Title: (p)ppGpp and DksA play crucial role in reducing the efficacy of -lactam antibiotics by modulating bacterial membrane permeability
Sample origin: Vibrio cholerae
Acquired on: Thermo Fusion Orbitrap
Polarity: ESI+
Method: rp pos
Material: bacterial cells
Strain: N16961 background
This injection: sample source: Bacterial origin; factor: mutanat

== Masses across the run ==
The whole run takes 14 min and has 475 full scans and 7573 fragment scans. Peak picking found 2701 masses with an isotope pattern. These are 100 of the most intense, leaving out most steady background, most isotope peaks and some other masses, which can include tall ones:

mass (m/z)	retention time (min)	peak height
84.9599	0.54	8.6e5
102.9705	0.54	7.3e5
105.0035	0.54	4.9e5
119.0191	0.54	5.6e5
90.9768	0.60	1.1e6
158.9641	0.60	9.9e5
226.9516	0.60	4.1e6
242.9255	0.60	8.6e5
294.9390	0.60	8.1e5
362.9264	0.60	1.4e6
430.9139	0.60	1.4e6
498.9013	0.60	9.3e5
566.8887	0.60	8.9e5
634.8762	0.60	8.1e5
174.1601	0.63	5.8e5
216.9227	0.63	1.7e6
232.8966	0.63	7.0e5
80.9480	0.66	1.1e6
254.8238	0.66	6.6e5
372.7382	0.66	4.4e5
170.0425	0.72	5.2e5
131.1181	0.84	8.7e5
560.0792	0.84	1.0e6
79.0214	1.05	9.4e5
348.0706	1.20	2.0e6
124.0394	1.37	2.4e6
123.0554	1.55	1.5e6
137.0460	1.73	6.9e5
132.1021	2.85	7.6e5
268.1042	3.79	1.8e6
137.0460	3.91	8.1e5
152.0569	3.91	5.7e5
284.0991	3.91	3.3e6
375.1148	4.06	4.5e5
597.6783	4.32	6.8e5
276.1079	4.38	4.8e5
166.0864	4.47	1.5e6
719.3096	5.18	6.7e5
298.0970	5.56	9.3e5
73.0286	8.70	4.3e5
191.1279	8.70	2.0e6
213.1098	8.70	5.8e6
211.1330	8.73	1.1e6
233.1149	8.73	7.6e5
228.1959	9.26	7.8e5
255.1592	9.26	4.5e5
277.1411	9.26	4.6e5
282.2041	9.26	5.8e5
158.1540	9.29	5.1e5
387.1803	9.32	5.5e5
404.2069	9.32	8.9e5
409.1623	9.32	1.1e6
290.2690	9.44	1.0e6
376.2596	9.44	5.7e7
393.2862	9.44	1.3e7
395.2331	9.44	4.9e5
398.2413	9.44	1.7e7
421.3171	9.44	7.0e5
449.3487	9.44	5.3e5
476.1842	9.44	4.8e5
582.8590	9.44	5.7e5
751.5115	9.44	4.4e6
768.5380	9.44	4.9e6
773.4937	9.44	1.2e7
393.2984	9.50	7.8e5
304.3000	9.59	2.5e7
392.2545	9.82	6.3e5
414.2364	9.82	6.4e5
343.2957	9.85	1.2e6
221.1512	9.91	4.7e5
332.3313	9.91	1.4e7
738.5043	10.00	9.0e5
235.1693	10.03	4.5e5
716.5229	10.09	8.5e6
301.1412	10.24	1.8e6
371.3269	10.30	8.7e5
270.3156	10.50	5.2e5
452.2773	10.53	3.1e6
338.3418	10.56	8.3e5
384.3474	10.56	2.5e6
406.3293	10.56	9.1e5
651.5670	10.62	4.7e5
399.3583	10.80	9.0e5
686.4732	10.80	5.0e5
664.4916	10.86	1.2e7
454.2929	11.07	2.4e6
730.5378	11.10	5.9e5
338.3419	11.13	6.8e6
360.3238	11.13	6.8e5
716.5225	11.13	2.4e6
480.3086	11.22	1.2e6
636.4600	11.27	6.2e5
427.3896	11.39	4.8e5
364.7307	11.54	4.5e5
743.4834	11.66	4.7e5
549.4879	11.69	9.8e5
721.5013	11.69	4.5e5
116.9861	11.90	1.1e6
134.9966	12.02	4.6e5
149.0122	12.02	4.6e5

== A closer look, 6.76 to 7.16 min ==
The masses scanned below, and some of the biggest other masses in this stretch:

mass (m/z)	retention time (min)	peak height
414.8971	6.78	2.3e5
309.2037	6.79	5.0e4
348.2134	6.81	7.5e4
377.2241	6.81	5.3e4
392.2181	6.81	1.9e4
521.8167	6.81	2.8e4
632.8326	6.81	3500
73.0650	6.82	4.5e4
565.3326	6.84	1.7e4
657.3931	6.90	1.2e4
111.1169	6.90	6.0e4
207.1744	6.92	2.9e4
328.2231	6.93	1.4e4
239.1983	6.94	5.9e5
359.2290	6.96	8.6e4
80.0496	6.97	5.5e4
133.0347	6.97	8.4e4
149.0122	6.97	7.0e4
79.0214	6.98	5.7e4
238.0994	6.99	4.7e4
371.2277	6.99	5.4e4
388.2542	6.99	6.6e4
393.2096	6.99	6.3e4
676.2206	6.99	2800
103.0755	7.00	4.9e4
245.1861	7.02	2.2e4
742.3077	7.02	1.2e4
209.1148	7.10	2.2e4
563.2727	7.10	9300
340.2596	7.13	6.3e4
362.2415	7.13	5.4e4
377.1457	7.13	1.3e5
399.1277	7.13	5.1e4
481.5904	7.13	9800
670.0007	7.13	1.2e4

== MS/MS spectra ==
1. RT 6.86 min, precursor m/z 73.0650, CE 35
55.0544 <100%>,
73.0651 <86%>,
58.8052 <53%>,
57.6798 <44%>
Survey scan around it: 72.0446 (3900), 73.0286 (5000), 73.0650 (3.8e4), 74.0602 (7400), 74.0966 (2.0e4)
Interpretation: The ion is C4H9O+. This scan alone may not settle the call.
Peaks:
  55.0544 = C4H7+ (loss of H2O)
  73.0651 = C4H9O+ (precursor)
Ranked candidates for C4H8O [M+H]+:
  2-methylpropanal, CC(C)C=O: 13%
  Butanone, CCC(C)=O: 6%
  Butanal, CCCC=O: 3%
  other: 78%

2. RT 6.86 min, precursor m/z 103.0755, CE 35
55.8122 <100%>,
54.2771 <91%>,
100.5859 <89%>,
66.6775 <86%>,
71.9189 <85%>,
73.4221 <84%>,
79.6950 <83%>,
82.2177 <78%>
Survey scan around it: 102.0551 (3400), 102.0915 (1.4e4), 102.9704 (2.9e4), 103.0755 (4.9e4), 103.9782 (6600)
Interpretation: Tentative composition C5H11O2+. This scan alone may not settle the call. Some main peaks are unassigned, so the spectrum may be mixed.

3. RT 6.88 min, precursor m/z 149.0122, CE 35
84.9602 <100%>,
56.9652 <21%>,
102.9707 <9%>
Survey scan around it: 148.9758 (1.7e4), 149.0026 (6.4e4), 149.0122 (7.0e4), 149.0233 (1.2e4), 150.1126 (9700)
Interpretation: Reads as calcium adduct ion (CaC3H9O4+). The spectrum may be mixed.

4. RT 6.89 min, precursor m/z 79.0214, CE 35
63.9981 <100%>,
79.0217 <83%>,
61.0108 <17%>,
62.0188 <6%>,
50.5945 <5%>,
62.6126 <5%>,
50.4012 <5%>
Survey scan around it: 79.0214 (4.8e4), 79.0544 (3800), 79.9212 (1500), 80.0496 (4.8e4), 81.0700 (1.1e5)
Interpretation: Best structure, with high confidence: Dimethyl sulfoxide, C[S+](C)[O-] (C2H6OS, [M+H]+).
Peaks:
  61.0108 = C2H5S+ (loss of H2O)
  79.0217 = C2H7OS+ (precursor)
Ranked candidates for C2H6OS [M+H]+:
  Dimethyl sulfoxide, C[S+](C)[O-]: 90%
  other: 10%

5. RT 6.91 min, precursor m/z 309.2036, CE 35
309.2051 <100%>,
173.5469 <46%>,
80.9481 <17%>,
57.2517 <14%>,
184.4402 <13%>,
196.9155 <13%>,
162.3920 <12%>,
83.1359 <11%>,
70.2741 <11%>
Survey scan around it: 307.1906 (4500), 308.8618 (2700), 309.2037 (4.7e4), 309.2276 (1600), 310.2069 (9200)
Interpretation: The ion is C16H30NaO4+. Another ion of the same compound would help confirm this. Some main peaks are unassigned, so the spectrum may be mixed.

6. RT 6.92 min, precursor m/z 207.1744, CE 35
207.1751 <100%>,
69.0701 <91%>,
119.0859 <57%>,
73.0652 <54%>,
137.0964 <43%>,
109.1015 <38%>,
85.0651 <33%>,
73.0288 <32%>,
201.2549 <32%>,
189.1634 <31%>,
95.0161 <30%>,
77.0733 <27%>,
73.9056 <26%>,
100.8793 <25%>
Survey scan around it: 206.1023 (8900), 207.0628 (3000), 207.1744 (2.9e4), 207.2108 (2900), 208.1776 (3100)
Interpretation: Tentative composition C14H23O+.
Peaks:
  69.0701 = C5H9+ (loss of C9H14O)
  73.0652 = C4H9O+ (loss of C10H14)
  85.0651 = C5H9O+ (loss of C9H14)
  109.1015 = C8H13+ (loss of C6H10O)
  119.0859 = C9H11+ (loss of C5H12O)
  137.0964 = C9H13O+ (loss of C5H10)
  207.1751 = C14H23O+ (precursor)
Ranked candidates for C14H22O [M+H]+:
  CC1=CC2(C=CC(C)O2)C(C(C)C)CC1: 19%
  2,4,6-trimethyl-6-(3-methylbut-2-enyl)cyclohex-2-en-1-one, CC(C)=CCC1(C)CC(C)C=C(C)C1=O: 10%
  2-ethyl-2,7,8-trimethyl-3,4,8,8a-tetrahydrochromene, CCC1(C)CCC2=CC=C(C)C(C)C2O1: 6%
  CC=C(C)CC1C=C(C)CC(C)(C=O)C1: 4%
  other: 61%

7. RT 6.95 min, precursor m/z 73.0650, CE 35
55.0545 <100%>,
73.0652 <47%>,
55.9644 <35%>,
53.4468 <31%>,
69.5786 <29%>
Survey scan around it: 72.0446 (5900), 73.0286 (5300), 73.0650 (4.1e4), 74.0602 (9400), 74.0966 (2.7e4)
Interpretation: C4H9O+; most likely C4H8O as [M+H]+. No structure assigned. This scan alone may not settle the call.
Peaks:
  55.0545 = C4H7+ (loss of H2O)
  73.0652 = C4H9O+ (precursor)
Ranked candidates for C4H8O [M+H]+:
  Butanone, CCC(C)=O: 42%
  2-methylpropanal, CC(C)C=O: 10%
  other: 48%

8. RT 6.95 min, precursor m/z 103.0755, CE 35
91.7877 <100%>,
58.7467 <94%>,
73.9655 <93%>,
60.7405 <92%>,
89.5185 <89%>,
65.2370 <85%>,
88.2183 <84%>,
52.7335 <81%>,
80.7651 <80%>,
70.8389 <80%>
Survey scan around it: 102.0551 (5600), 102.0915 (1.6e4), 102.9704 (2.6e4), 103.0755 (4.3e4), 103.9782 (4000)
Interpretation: Tentative composition C5H11O2+. This scan alone may not settle the call. Some main peaks are unassigned, so the spectrum may be mixed.

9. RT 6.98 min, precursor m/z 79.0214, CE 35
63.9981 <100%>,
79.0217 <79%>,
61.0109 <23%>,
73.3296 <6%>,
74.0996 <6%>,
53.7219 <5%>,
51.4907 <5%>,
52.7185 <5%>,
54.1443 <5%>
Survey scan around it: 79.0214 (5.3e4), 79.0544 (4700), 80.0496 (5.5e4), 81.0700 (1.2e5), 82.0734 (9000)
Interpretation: Likely Dimethyl sulfoxide, C[S+](C)[O-] or a close isomer (C2H6OS, [M+H]+).
Peaks:
  61.0109 = C2H5S+ (loss of H2O)
  79.0217 = C2H7OS+ (precursor)
Ranked candidates for C2H6OS [M+H]+:
  Dimethyl sulfoxide, C[S+](C)[O-]: 39%
  2-Mercaptoethanol, OCCS: 13%
  other: 48%

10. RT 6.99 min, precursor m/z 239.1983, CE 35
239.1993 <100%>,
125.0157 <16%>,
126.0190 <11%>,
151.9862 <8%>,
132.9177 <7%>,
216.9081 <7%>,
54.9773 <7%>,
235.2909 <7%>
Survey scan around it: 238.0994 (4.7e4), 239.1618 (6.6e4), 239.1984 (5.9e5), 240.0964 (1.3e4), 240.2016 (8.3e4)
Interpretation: Likely siloxane background ion. This scan alone may not settle the call.

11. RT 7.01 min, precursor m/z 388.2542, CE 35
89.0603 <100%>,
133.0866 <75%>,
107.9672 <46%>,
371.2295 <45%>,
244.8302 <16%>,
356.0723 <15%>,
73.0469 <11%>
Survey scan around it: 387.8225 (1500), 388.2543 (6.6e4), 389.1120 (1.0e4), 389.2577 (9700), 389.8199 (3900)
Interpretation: Tentatively Octaethylene glycol, OCCOCCOCCOCCOCCOCCOCCOCCO (C16H34O9, [M+NH4]+).
Peaks:
  89.0603 = C4H9O2+
  133.0866 = C6H13O3+
  371.2295 = C16H35O9+ (loss of NH3)
Ranked candidates for C16H34O9 [M+NH4]+:
  Octaethylene glycol, OCCOCCOCCOCCOCCOCCOCCOCCO: 64%
  other: 36%

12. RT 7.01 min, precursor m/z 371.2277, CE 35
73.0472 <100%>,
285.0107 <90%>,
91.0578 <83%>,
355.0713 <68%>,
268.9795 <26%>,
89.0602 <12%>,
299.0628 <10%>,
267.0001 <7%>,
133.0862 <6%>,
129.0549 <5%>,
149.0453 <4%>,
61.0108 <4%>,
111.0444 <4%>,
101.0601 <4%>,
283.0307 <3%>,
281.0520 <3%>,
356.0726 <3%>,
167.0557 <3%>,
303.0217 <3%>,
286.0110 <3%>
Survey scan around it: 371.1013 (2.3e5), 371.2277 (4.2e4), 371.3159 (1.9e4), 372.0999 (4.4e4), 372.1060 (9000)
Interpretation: Comes out with scan 11, and together they fit one molecule, C16H34O9, as [M+NH4]+ there and [M+H]+ here. From this scan alone: Likely siloxane background ion. The spectrum may be mixed.

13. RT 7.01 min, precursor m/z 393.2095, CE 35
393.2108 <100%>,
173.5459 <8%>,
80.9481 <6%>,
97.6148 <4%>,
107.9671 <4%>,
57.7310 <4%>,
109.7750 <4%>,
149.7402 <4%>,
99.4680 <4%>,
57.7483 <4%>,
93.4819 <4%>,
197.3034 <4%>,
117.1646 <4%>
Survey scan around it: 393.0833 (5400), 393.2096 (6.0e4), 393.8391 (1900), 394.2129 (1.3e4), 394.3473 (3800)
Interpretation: Appears at about the same time as scan 11, and together they fit one molecule, C16H34O9, as [M+NH4]+ there and [M+Na]+ here. That would make the ion C16H34NaO9+.

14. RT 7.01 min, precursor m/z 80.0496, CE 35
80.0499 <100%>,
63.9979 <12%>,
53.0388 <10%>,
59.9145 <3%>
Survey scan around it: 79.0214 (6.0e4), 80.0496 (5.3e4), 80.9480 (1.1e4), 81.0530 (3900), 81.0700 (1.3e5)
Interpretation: Tentative composition C5H6N+.

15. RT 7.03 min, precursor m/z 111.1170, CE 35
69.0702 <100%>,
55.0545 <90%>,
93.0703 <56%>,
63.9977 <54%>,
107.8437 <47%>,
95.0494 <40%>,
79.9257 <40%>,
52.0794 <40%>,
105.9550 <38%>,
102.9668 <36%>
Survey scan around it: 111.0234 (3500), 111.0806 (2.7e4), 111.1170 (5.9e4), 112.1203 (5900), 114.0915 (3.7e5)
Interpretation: The ion is C8H15+. Some main peaks are unassigned, so the spectrum may be mixed.

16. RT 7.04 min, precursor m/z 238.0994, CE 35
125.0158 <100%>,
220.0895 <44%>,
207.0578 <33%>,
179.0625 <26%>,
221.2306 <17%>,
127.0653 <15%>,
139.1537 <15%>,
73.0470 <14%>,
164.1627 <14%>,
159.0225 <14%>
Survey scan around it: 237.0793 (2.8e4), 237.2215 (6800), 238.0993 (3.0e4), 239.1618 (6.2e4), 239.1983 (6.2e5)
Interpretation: Likely Ketamine, CNC1(c2ccccc2Cl)CCCCC1=O (C13H16ClNO, [M+H]+).
Peaks:
  125.0158 = C7H6Cl+ chlorobenzyl
  179.0625 = C11H12Cl+ (loss of C2H5NO)
  207.0578 = C12H12ClO+ (loss of CH5N)
  220.0895 = C13H15ClN+ (loss of H2O)
Ranked candidates for C13H16ClNO [M+H]+:
  Ketamine, CNC1(c2ccccc2Cl)CCCCC1=O: 86%
  other: 14%

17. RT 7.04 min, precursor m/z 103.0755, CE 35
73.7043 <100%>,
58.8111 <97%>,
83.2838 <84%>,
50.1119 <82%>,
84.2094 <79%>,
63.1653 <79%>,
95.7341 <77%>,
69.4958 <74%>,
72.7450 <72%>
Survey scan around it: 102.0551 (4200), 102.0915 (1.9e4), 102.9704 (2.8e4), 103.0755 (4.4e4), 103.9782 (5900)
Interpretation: Tentative composition C5H11O2+. This scan alone may not settle the call. Some main peaks are unassigned, so the spectrum may be mixed.

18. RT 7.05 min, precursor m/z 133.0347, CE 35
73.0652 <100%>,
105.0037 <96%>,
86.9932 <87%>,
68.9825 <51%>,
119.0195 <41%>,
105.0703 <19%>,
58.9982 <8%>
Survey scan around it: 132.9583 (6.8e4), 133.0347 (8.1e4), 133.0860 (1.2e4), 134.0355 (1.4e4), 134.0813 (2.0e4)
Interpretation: Reads as magnesium adduct ion (MgC3H9O4+). The spectrum may be mixed.

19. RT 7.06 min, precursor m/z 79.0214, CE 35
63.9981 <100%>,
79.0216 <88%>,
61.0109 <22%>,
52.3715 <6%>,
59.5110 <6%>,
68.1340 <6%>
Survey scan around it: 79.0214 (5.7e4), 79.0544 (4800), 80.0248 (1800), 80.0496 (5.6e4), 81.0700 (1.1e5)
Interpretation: Best structure, with high confidence: Dimethyl sulfoxide, C[S+](C)[O-] (C2H6OS, [M+H]+).
Peaks:
  61.0109 = C2H5S+ (loss of H2O)
  79.0216 = C2H7OS+ (precursor)
Ranked candidates for C2H6OS [M+H]+:
  Dimethyl sulfoxide, C[S+](C)[O-]: 90%
  other: 10%

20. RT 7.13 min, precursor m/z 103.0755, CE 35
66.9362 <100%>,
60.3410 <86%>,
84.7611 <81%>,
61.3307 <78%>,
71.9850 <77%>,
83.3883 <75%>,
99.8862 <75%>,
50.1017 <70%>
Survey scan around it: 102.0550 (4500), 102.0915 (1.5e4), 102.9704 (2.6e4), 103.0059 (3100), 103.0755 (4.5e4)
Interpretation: C5H11O2+; most likely C5H10O2 as [M+H]+. No structure assigned. Some main peaks are unassigned, so the spectrum may be mixed.

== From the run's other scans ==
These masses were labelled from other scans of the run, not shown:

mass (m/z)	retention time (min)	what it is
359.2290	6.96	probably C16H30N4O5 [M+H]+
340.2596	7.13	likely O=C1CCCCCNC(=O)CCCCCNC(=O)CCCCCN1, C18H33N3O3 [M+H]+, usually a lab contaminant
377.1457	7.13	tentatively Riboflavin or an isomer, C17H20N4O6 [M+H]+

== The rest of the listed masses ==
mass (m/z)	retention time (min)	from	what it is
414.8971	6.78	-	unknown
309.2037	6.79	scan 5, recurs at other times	probably C16H30NaO4+ (the spectrum may be mixed) (perhaps background, or a peak's tail)
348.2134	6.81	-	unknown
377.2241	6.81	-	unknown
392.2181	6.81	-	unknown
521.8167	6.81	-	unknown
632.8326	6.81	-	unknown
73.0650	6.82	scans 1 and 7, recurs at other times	probably C4H8O [M+H]+ (perhaps background, or a peak's tail)
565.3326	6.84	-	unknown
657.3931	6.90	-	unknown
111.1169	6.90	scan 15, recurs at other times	probably C8H15+ (the spectrum may be mixed) (perhaps background, or a peak's tail)
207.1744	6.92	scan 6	tentatively C14H23O+
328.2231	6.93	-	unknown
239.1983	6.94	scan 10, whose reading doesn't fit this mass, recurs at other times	unknown (perhaps background, or a peak's tail)
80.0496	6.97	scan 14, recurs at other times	tentatively C5H6N+ (perhaps background, or a peak's tail)
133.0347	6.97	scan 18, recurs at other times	probably a magnesium adduct ion (perhaps background, or a peak's tail)
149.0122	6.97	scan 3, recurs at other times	probably a calcium adduct ion (perhaps background, or a peak's tail)
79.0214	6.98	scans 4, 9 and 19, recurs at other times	Dimethyl sulfoxide, C2H6OS [M+H]+, usually a lab contaminant (perhaps background, or a peak's tail)
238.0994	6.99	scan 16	likely Ketamine, C13H16ClNO [M+H]+
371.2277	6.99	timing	probably [M+H]+ of the molecule that gives 388.2542 (tentatively Octaethylene glycol), usually a lab contaminant
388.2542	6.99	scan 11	tentatively Octaethylene glycol, C16H34O9 [M+NH4]+, usually a lab contaminant
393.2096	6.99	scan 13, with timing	probably [M+Na]+ of the molecule that gives 388.2542 (tentatively Octaethylene glycol), usually a lab contaminant
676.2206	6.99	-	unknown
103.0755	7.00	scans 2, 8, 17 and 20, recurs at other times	probably C5H10O2 [M+H]+ (the spectrum may be mixed) (perhaps background, or a peak's tail)
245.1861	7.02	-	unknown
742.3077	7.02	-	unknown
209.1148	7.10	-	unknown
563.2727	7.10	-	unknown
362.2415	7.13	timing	probably [M+Na]+ of the molecule that gives 340.2596 (likely O=C1CCCCCNC(=O)CCCCCNC(=O)CCCCCN1), usually a lab contaminant
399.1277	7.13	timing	probably [M+Na]+ of the molecule that gives 377.1457 (tentatively Riboflavin or an isomer)
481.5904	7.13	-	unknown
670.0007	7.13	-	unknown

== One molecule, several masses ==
- At 6.99 min, 3 masses probably come from one molecule, tentatively Octaethylene glycol (C16H34O9), usually a lab contaminant: 388.2542 [M+NH4]+, 371.2277 [M+H]+ and 393.2096 [M+Na]+.
- At 7.13 min, 2 masses probably come from one molecule, likely O=C1CCCCCNC(=O)CCCCCNC(=O)CCCCCN1 (C18H33N3O3), usually a lab contaminant: 340.2596 [M+H]+ and 362.2415 [M+Na]+.
- At 7.13 min, 2 masses probably come from one molecule, tentatively Riboflavin or an isomer (C17H20N4O6): 377.1457 [M+H]+ and 399.1277 [M+Na]+.